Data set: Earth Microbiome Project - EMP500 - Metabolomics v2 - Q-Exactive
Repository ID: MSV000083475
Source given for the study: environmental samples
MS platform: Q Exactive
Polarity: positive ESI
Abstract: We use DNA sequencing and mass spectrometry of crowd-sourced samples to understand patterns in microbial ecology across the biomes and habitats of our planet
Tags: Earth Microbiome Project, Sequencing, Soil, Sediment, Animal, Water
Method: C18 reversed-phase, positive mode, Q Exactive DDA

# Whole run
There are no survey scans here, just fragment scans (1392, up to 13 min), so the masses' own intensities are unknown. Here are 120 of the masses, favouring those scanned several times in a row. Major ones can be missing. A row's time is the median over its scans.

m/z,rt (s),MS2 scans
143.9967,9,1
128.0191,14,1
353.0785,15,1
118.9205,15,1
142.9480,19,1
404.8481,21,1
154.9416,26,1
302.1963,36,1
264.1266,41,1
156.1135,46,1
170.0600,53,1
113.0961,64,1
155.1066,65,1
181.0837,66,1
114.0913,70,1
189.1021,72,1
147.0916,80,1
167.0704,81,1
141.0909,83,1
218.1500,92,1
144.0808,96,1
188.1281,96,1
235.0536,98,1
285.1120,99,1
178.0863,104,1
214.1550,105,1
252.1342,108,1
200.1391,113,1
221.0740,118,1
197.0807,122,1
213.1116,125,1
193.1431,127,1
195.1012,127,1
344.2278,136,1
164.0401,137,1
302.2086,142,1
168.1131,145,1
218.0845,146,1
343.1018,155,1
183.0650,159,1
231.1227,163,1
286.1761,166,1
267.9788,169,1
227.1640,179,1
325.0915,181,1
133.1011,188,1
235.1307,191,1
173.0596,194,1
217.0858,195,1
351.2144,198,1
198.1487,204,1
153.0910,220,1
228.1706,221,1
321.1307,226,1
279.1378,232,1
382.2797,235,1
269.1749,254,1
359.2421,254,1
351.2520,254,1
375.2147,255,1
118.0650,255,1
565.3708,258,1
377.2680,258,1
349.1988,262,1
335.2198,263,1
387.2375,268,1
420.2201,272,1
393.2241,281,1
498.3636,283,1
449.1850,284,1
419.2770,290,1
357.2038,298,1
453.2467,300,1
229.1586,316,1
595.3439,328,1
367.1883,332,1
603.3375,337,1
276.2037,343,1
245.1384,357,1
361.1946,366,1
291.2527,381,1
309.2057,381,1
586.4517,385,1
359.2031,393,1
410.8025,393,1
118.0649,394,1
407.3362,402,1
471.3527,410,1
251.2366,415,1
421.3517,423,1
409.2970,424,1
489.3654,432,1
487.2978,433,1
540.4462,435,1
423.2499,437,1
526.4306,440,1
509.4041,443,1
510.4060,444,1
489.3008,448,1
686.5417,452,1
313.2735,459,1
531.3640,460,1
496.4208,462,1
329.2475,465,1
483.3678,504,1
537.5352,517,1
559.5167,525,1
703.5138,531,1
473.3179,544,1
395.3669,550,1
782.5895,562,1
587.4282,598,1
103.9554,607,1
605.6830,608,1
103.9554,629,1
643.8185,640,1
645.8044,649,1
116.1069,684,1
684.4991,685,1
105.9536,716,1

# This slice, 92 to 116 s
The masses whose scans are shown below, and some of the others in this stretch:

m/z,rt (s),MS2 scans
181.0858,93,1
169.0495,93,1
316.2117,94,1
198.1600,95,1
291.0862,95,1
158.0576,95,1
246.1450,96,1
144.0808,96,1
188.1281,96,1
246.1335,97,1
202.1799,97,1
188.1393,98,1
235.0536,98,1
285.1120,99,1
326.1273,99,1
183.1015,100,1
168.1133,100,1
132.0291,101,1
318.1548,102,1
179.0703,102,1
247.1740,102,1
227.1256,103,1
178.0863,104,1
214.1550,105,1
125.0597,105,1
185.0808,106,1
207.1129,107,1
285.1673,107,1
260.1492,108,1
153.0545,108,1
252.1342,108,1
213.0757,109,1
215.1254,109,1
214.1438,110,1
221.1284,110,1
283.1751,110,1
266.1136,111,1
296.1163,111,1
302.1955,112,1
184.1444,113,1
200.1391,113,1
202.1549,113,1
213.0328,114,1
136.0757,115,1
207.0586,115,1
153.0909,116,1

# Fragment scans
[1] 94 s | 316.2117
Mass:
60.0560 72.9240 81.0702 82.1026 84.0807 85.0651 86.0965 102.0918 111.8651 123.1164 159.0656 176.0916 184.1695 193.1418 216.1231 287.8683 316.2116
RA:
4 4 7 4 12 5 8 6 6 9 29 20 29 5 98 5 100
Tentatively COC(=O)CCC(=O)OCCN1C(C)(C)CC(O)CC1(C)C (C16H29NO5, [M+H]+).
Chance of each structure for C16H29NO5 [M+H]+: COC(=O)CCC(=O)OCCN1C(C)(C)CC(O)CC1(C)C: 0.63; C=C(CC(=O)OC)OOCCN1C(C)(C)CC(O)CC1(C)C: 0.06; COC(=O)CCC(=O)OCCN1C(C)(C)CCC(O)C1(C)C: 0.03; other: 0.28
Assigned peaks: 81.0702 C6H9+; 84.0807 C5H10N+; 85.0651 C5H9O+; 86.0965 C5H12N+; 102.0918 C5H12NO+; 123.1164 C9H15+ loss of C7H15NO5; 159.0656 C7H11O4+ loss of C9H19NO; 176.0916 C7H14NO4+ loss of C9H16O; 184.1695 C11H22NO+ loss of C5H8O4; 216.1231 C10H18NO4+ loss of C6H12O; 316.2116 C16H30NO5+ precursor

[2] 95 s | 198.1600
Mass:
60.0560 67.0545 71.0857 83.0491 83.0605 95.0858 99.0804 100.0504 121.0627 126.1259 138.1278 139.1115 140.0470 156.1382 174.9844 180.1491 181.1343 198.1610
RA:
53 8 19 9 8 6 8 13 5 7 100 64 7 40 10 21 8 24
Composition C10H20N3O+; not identified further.
Assigned peaks: 67.0545 C5H7+ loss of C5H13N3O; 71.0857 C5H11+ loss of C5H9N3O; 83.0491 C5H7O+ loss of C5H13N3; 83.0605 C4H7N2+ loss of C6H13NO; 95.0858 C7H11+ loss of C3H9N3O; 99.0804 C6H11O+ loss of C4H9N3; 100.0504 C3H6N3O+ loss of C7H14; 138.1278 C9H16N+ loss of CH4N2O; 139.1115 C9H15O+ loss of CH5N3; 156.1382 C9H18NO+ loss of CH2N2; 180.1491 C10H18N3+ loss of H2O; 181.1343 C10H17N2O+ loss of NH3; 198.1610 C10H20N3O+ precursor

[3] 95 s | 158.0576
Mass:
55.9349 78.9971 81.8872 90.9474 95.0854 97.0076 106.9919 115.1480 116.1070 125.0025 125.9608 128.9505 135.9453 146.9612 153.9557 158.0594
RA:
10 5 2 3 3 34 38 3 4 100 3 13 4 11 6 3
Composition C8H9NNaO+; not identified further. This ion alone may not settle the call. Some main peaks are unassigned, so the spectrum may be mixed.

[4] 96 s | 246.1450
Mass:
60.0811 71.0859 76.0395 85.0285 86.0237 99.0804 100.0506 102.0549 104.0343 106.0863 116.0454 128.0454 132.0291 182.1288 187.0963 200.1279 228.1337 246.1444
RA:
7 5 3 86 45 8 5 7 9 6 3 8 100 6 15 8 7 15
Ion formula probably C10H20N3O4+.
Assigned peaks: 60.0811 C3H10N+ loss of C7H10N2O4; 71.0859 C5H11+ loss of C5H9N3O4; 85.0285 C4H5O2+ loss of C6H15N3O2; 86.0237 C3H4NO2+ loss of C7H16N2O2; 99.0804 C6H11O+ loss of C4H9N3O3; 100.0506 C3H6N3O+ loss of C7H14O3; 102.0549 C4H8NO2+ loss of C6H12N2O2; 104.0343 C3H6NO3+ loss of C7H14N2O; 106.0863 C4H12NO2+ loss of C6H8N2O2; 128.0454 C4H6N3O2+ loss of C6H14O2; 132.0291 C4H6NO4+ loss of C6H14N2; 182.1288 C9H16N3O+ loss of CH2O2 + H2O; 187.0963 C9H15O4+ loss of CH5N3; 228.1337 C10H18N3O3+ loss of H2O; 246.1444 C10H20N3O4+ precursor

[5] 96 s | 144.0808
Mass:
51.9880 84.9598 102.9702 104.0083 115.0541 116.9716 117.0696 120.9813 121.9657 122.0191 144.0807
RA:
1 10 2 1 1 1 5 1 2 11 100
Composition C10H10N+; not identified further. A better scan would help confirm this.

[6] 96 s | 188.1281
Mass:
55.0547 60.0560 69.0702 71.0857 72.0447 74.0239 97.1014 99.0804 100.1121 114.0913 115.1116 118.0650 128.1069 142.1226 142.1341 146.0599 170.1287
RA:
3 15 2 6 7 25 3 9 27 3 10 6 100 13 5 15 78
Tentatively 2-amino-4-oxononanoic acid, CCCCCC(=O)CC(N)C(=O)O (C9H17NO3, [M+H]+).
Chance of each structure for C9H17NO3 [M+H]+: 2-amino-4-oxononanoic acid, CCCCCC(=O)CC(N)C(=O)O: 0.55; other: 0.45
Assigned peaks: 71.0857 C5H11+ loss of C4H7NO3; 72.0447 C3H6NO+ loss of C6H12O2; 74.0239 C2H4NO2+ loss of C7H14O; 99.0804 C6H11O+ loss of C3H7NO2; 100.1121 C6H14N+ loss of C3H4O3; 115.1116 C7H15O+ loss of C2H3NO2; 118.0650 C8H8N+; 128.1069 C7H14NO+ loss of C2H4O2; 142.1226 C8H16NO+ loss of CH2O2

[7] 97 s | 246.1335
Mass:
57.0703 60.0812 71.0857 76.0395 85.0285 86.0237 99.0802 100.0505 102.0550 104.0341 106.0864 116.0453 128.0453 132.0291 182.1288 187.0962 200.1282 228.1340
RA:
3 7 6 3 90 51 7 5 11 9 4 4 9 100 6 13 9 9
[M+H]+ of CAR 4:1;O, C11H19NO5 (rule-based lipid annotation).
Assigned peaks: 60.0812 C3H10N+ loss of C8H10O5; 71.0857 C5H11+ loss of C6H9NO5; 85.0285 C4H5O2+ loss of C7H15NO3; 86.0237 C3H4NO2+ loss of C8H16O3; 99.0802 C6H11O+ loss of C5H9NO4; 102.0550 C4H8NO2+ loss of C7H12O3; 104.0341 C3H6NO3+ loss of C8H14O2; 106.0864 C4H12NO2+ loss of C7H8O3; 132.0291 C4H6NO4+ loss of C7H14O; 187.0962 C9H15O4+ loss of C2H5NO; 200.1282 C10H18NO3+ loss of CH2O2

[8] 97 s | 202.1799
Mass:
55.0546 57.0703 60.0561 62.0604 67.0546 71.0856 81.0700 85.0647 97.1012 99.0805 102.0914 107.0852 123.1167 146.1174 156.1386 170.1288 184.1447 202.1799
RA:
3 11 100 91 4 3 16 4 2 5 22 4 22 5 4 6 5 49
Tentatively 4-Hydroxy-1-(2-hydroxyethyl)-2,2,6,6-tetramethylpiperidine, CC1(C)CC(O)CC(C)(C)N1CCO or a related isomer (C11H23NO2, [M+H]+).
Chance of each structure for C11H23NO2 [M+H]+: 4-Hydroxy-1-(2-hydroxyethyl)-2,2,6,6-tetramethylpiperidine, CC1(C)CC(O)CC(C)(C)N1CCO: 0.44; other: 0.56
Assigned peaks: 57.0703 C4H9+ loss of C7H15NO2; 62.0604 C2H8NO+ loss of C9H16O; 81.0700 C6H9+; 99.0805 C6H11O+ loss of C5H13NO; 102.0914 C5H12NO+ loss of C6H12O; 107.0852 C8H11+; 123.1167 C9H15+; 146.1174 C7H16NO2+ loss of C4H8; 156.1386 C9H18NO+ loss of C2H6O; 202.1799 C11H24NO2+ precursor

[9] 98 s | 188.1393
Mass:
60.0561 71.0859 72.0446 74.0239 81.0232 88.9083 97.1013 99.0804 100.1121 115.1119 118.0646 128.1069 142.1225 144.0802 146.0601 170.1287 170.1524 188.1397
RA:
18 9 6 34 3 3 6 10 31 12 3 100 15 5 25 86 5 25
Likely formula C8H17N3O2 ([M+H]+, ion C8H18N3O2+).
Chance of each structure for C8H17N3O2 [M+H]+: 2-(diaminomethylideneamino)heptanoic acid, CCCCCC(N=C(N)N)C(=O)O: 0.19; 5-(diaminomethylideneamino)-2-ethylpentanoic acid, CCC(CCCN=C(N)N)C(=O)O: 0.03; other: 0.78
Assigned peaks: 71.0859 C5H11+ loss of C3H7N3O2; 72.0446 C3H6NO+ loss of C5H12N2O; 74.0239 C2H4NO2+ loss of C6H14N2; 97.1013 C7H13+ loss of CH5N3O2; 99.0804 C6H11O+ loss of C2H7N3O; 100.1121 C6H14N+ loss of C2H4N2O2; 115.1119 C7H15O+ loss of CH3N3O; 128.1069 C7H14NO+ loss of CH4N2O; 170.1287 C8H16N3O+ loss of H2O; 188.1397 C8H18N3O2+ precursor

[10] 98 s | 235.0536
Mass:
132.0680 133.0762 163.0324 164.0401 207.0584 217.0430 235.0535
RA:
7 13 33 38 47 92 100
Likely formula C11H10N2O2S ([M+H]+, ion C11H11N2O2S+).
Assigned peaks: 133.0762 C8H9N2+ loss of C3H2O2S; 163.0324 C8H7N2S+ loss of C3H4O2; 164.0401 C8H8N2S+•; 207.0584 C10H11N2OS+ loss of CO; 217.0430 C11H9N2OS+ loss of H2O; 235.0535 C11H11N2O2S+ precursor

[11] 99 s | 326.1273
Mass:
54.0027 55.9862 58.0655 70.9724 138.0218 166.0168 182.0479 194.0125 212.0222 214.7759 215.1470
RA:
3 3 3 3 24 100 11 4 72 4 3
Tentative formulas, best first: C12H24NO7S+, score 0.24. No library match.

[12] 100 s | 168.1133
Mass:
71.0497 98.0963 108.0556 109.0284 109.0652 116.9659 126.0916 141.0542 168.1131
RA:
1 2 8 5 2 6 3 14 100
Ion formula probably C8H14N3O+. This ion alone may not settle the call.

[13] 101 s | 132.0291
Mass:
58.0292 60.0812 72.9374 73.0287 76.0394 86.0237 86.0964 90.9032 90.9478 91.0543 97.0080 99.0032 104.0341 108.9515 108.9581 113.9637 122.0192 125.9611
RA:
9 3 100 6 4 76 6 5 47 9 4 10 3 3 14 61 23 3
Ion formula probably C4H6NO4+. Some main peaks are unassigned, so the spectrum may be mixed.

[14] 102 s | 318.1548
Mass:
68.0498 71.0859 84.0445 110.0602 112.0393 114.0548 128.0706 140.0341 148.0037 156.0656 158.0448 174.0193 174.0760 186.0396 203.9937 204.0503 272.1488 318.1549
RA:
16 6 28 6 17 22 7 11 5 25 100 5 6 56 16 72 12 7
Likely formula C14H23NO7 ([M+H]+, ion C14H24NO7+). Likely class: Carboxylic acids and derivatives.
Assigned peaks: 68.0498 C4H6N+; 71.0859 C5H11+; 84.0445 C4H6NO+; 110.0602 C6H8NO+; 112.0393 C5H6NO2+; 114.0548 C5H8NO2+; 128.0706 C6H10NO2+ loss of C8H14O5; 140.0341 C6H6NO3+ loss of C8H18O4; 156.0656 C7H10NO3+ loss of C7H14O4; 158.0448 C6H8NO4+ loss of C8H16O3; 174.0760 C7H12NO4+ loss of C7H12O3; 186.0396 C7H8NO5+ loss of C7H16O2; 204.0503 C7H10NO6+ loss of C7H14O; 272.1488 C13H22NO5+ loss of CH2O2; 318.1549 C14H24NO7+ precursor

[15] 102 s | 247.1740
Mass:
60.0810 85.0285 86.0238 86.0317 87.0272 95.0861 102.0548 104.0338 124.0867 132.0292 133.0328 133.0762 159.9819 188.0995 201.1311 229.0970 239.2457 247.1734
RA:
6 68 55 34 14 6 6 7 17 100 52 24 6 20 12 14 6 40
Losses from the precursor: C2H6O to 201.1311, C3H9N to 188.0995. Fragments with one fitting formula: 60.0810 C3H10N+. Formula: undetermined. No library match.

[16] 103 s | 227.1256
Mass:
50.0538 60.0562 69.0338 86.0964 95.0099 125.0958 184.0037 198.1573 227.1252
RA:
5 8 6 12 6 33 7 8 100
Fragments with one fitting formula: 125.0958 C8H13O+, 86.0964 C5H12N+. Often a marker: 86.0964 (leucine or isoleucine immonium); isomers are possible. Formula: undetermined. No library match.

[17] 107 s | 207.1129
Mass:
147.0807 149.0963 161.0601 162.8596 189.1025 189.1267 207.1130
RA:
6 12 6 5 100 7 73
Likely formula C11H14N2O2 ([M+H]+, ion C11H15N2O2+).
Assigned peaks: 147.0807 C10H11O+ loss of CH4N2O; 149.0963 C10H13O+ loss of CH2N2O; 161.0601 C10H9O2+ loss of CH6N2; 189.1025 C11H13N2O+ loss of H2O; 207.1130 C11H15N2O2+ precursor

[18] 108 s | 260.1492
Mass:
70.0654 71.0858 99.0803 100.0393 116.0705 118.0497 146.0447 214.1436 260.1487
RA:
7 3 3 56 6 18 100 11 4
Likely formula C12H21NO5 ([M+H]+, ion C12H22NO5+).
Chance of each structure for C12H21NO5 [M+H]+: CCCCCC(=O)CC(NC(C)C(=O)O)C(=O)O (in silico): 0.20; other: 0.80
Assigned peaks: 70.0654 C4H8N+ loss of C8H14O5; 100.0393 C4H6NO2+ loss of C8H16O3; 116.0705 C5H10NO2+ loss of C7H12O3; 118.0497 C4H8NO3+ loss of C8H14O2; 146.0447 C5H8NO4+ loss of C7H14O; 214.1436 C11H20NO3+ loss of CH2O2; 260.1487 C12H22NO5+ precursor

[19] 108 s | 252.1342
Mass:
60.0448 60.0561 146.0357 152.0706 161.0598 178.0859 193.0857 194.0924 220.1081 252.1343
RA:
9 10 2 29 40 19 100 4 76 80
Likely formula C12H17N3O3 ([M+H]+, ion C12H18N3O3+).
Assigned peaks: 60.0448 C2H6NO+ loss of C10H12N2O2; 152.0706 C8H10NO2+ loss of C4H8N2O; 161.0598 C10H9O2+ loss of C2H9N3O; 178.0859 C10H12NO2+ loss of C2H6N2O; 193.0857 C11H13O3+ loss of CH5N3; 194.0924 C9H12N3O2+ loss of C3H6O; 220.1081 C11H14N3O2+ loss of CH4O; 252.1343 C12H18N3O3+ precursor

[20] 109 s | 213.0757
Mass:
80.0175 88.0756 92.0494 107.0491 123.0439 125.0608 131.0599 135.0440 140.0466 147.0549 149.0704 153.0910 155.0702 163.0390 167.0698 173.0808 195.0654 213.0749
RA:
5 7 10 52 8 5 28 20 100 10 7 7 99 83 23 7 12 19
Likely Danielone, COc1cc(C(=O)CO)cc(OC)c1O (C10H12O5, [M+H]+). Likely class: Organooxygen compounds.
Chance of each structure for C10H12O5 [M+H]+: Danielone, COc1cc(C(=O)CO)cc(OC)c1O: 0.74; other: 0.26
Assigned peaks: 107.0491 C7H7O+ loss of C3H6O4; 123.0439 C7H7O2+ loss of C3H6O3; 135.0440 C8H7O2+ methylenedioxybenzyl or methoxybenzoyl; 140.0466 C7H8O3+•; 155.0702 C8H11O3+ (*c1cc(OC)c(O)c(OC)c1); 163.0390 C9H7O3+; 167.0698 C9H11O3+ loss of CH2O2; 195.0654 C10H11O4+ loss of H2O; 213.0749 C10H13O5+ precursor

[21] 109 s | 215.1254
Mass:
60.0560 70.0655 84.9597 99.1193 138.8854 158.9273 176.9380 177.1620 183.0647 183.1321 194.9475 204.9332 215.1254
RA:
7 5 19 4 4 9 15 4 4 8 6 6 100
Reads as inorganic or metal-containing ion.

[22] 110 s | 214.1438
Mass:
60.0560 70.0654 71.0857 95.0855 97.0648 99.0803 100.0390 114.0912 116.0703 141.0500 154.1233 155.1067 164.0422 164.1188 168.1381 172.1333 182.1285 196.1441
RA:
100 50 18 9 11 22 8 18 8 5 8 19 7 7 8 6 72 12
Ion formula probably C11H20NO3+. Possibly formed in the source.
Assigned peaks: 70.0654 C4H8N+ loss of C7H12O3; 71.0857 C5H11+ loss of C6H9NO3; 95.0855 C7H11+ loss of C4H9NO3; 97.0648 C6H9O+ loss of C5H11NO2; 99.0803 C6H11O+ loss of C5H9NO2; 100.0390 C4H6NO2+ loss of C7H14O; 114.0912 C6H12NO+ loss of C5H8O2; 116.0703 C5H10NO2+ loss of C6H10O; 154.1233 C9H16NO+ loss of C2H4O2; 155.1067 C9H15O2+ loss of C2H5NO; 168.1381 C10H18NO+ loss of CH2O2; 172.1333 C9H18NO2+ loss of C2H2O

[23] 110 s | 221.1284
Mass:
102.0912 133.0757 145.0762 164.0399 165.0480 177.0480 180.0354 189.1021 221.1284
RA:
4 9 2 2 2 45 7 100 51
Likely formula C12H16N2O2 ([M+H]+, ion C12H17N2O2+).
Assigned peaks: 133.0757 C8H9N2+ loss of C4H8O2; 189.1021 C11H13N2O+ loss of CH4O; 221.1284 C12H17N2O2+ precursor

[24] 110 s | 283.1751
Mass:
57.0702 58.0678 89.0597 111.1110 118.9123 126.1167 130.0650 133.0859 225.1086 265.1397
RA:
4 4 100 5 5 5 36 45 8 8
Tentatively Hexaethylene glycol, OCCOCCOCCOCCOCCOCCO (C12H26O7, [M+H]+). Likely class: Organooxygen compounds. A better scan would help confirm this.
Chance of each structure for C12H26O7 [M+H]+: Hexaethylene glycol, OCCOCCOCCOCCOCCOCCO: 0.58; other: 0.42
Assigned peaks: 57.0702 C4H9+; 89.0597 C4H9O2+ loss of C8H18O5; 133.0859 C6H13O3+ loss of C6H14O4

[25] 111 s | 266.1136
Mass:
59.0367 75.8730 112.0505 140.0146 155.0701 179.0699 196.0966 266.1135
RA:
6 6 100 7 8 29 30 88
Likely formula C12H15N3O4 ([M+H]+, ion C12H16N3O4+). A better scan would help confirm this.
Assigned peaks: 112.0505 C4H6N3O+ loss of C8H10O3; 155.0701 C8H11O3+ loss of C4H5N3O; 179.0699 C10H11O3+ loss of C2H5N3O; 196.0966 C10H14NO3+ loss of C2H2N2O; 266.1135 C12H16N3O4+ precursor

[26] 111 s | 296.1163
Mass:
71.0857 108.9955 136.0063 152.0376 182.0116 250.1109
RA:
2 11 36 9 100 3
Likely formula C11H21NO6S ([M+H]+, ion C11H22NO6S+).
Chance of each structure for C11H21NO6S [M+H]+: CCCCCC(=O)CC(NCCS(=O)(=O)O)C(=O)O (in silico): 0.19; other: 0.81
Assigned peaks: 108.9955 C2H5O3S+ loss of C9H17NO3; 136.0063 C3H6NO3S+ loss of C8H16O3; 152.0376 C4H10NO3S+ loss of C7H12O3; 182.0116 C4H8NO5S+ loss of C7H14O

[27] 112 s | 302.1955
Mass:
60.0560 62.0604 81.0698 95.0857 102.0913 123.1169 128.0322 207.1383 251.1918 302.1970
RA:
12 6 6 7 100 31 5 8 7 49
Tentatively CC1(C)CC(OC(=O)CCC(=O)O)CC(C)(C)N1CCO or a related isomer (C15H27NO5, [M+H]+).
Chance of each structure for C15H27NO5 [M+H]+: CC1(C)CC(OC(=O)CCC(=O)O)CC(C)(C)N1CCO: 0.40; other: 0.60
Assigned peaks: 62.0604 C2H8NO+; 81.0698 C6H9+; 95.0857 C7H11+; 102.0913 C5H12NO+; 123.1169 C9H15+ loss of C6H13NO5; 207.1383 C13H19O2+; 302.1970 C15H28NO5+ precursor

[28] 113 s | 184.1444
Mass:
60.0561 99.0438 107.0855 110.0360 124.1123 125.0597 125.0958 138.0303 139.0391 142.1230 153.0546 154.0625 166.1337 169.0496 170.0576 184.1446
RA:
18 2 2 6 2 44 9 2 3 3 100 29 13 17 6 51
Ion formula probably C9H18N3O+. A better scan would help confirm this. Some main peaks are unassigned, so the spectrum may be mixed.

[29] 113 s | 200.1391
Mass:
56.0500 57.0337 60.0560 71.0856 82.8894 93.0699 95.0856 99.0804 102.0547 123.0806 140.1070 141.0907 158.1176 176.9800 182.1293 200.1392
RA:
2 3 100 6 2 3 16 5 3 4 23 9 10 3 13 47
Composition C9H18N3O2+; not identified further.
Assigned peaks: 71.0856 C5H11+ loss of C4H7N3O2; 95.0856 C7H11+ loss of C2H7N3O2; 99.0804 C6H11O+ loss of C3H7N3O; 123.0806 C8H11O+ loss of CH7N3O; 140.1070 C8H14NO+ loss of CH4N2O; 141.0907 C8H13O2+ loss of CH5N3; 158.1176 C8H16NO2+ loss of CH2N2; 182.1293 C9H16N3O+ loss of H2O; 200.1392 C9H18N3O2+ precursor

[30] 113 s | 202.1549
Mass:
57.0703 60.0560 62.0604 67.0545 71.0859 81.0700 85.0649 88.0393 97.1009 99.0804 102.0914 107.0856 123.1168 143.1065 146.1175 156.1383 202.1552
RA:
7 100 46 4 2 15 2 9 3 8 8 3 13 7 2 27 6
Likely formula C9H19N3O2 ([M+H]+, ion C9H20N3O2+).
Assigned peaks: 57.0703 C4H9+ loss of C5H11N3O2; 62.0604 C2H8NO+ loss of C7H12N2O; 81.0700 C6H9+ loss of C3H11N3O2; 88.0393 C3H6NO2+ loss of C6H14N2; 99.0804 C6H11O+ loss of C3H9N3O; 102.0914 C5H12NO+ loss of C4H8N2O; 143.1065 C8H15O2+ loss of CH5N3; 202.1552 C9H20N3O2+ precursor

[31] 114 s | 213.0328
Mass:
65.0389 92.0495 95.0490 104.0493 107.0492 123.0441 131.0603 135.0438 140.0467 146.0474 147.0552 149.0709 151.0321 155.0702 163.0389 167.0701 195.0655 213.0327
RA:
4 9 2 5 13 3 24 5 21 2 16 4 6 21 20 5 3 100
Ion formula probably C8H9N2O3S+. This spectrum alone may not be enough to confirm it.
Chance of each structure for C8H8N2O3S [M+H]+: 1-methylbenzimidazole-2-sulfonic acid, Cn1c(S(=O)(=O)O)nc2ccccc21: 0.05; 6-methyl-1H-benzimidazole-2-sulfonic acid, Cc1ccc2nc(S(=O)(=O)O)[nH]c2c1: 0.05; other: 0.90
Assigned peaks: 65.0389 C5H5+ loss of C3H4N2O3S; 92.0495 C6H6N+ loss of C2H3NO3S; 95.0490 C6H7O+ loss of C2H2N2O2S; 104.0493 C7H6N+ loss of CH3NO3S; 107.0492 C7H7O+ loss of CH2N2O2S; 123.0441 C7H7O2+ loss of CH2N2OS; 131.0603 C8H7N2+ loss of H2O3S; 135.0438 C8H7O2+ loss of H2N2OS; 140.0467 C7H8O3+•; 146.0474 C8H6N2O+•; 147.0552 C8H7N2O+ loss of H2O2S; 149.0709 C8H9N2O+ loss of O2S; 151.0321 C7H7N2S+ loss of CH2O3; 213.0327 C8H9N2O3S+ precursor

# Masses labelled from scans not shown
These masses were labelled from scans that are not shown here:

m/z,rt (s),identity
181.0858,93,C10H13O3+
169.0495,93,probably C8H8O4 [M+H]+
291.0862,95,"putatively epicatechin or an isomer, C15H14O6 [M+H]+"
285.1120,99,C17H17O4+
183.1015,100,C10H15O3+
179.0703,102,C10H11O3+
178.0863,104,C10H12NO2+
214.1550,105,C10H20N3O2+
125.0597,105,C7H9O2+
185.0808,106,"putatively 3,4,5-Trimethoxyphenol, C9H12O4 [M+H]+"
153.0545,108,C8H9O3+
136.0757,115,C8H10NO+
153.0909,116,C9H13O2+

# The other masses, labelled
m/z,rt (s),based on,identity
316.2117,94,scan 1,"tentatively COC(=O)CCC(=O)OCCN1C(C)(C)CC(O)CC1(C)C, C16H29NO5 [M+H]+, usually a lab contaminant"
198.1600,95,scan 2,C10H20N3O+
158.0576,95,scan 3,probably C8H9NNaO+ (the spectrum may be mixed)
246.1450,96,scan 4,tentatively C10H20N3O4+
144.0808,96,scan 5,probably C10H10N+
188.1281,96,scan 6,"tentatively 2-amino-4-oxononanoic acid, C9H17NO3 [M+H]+"
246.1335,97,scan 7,"CAR 4:1;O, C11H19NO5 [M+H]+"
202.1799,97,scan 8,"tentatively 4-Hydroxy-1-(2-hydroxyethyl)-2,2,6,6-tetramethylpiperidine or an isomer, C11H23NO2 [M+H]+, usually a lab contaminant"
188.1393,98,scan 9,probably C8H17N3O2 [M+H]+
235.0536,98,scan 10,probably C11H10N2O2S [M+H]+
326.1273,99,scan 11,not assigned
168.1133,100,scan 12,tentatively C8H14N3O+
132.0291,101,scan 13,tentatively C4H6NO4+ (the spectrum may be mixed)
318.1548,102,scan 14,probably C14H23NO7 [M+H]+
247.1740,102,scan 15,not assigned
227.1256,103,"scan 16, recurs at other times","not assigned (perhaps background, or a peak's tail)"
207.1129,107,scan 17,probably C11H14N2O2 [M+H]+
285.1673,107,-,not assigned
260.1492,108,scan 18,probably C12H21NO5 [M+H]+
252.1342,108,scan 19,probably C12H17N3O3 [M+H]+
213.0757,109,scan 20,"likely Danielone, C10H12O5 [M+H]+"
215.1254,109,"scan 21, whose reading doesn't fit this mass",not assigned
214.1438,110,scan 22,tentatively C11H20NO3+
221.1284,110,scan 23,probably C12H16N2O2 [M+H]+
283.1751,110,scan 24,"tentatively Hexaethylene glycol, C12H26O7 [M+H]+, usually a lab contaminant"
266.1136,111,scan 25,probably C12H15N3O4 [M+H]+
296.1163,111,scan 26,probably C11H21NO6S [M+H]+
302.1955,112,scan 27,"tentatively CC1(C)CC(OC(=O)CCC(=O)O)CC(C)(C)N1CCO or an isomer, C15H27NO5 [M+H]+, usually a lab contaminant"
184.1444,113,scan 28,tentatively C9H18N3O+ (the spectrum may be mixed)
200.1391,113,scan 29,C9H18N3O2+
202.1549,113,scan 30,probably C9H19N3O2 [M+H]+
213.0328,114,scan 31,tentatively C8H9N2O3S+
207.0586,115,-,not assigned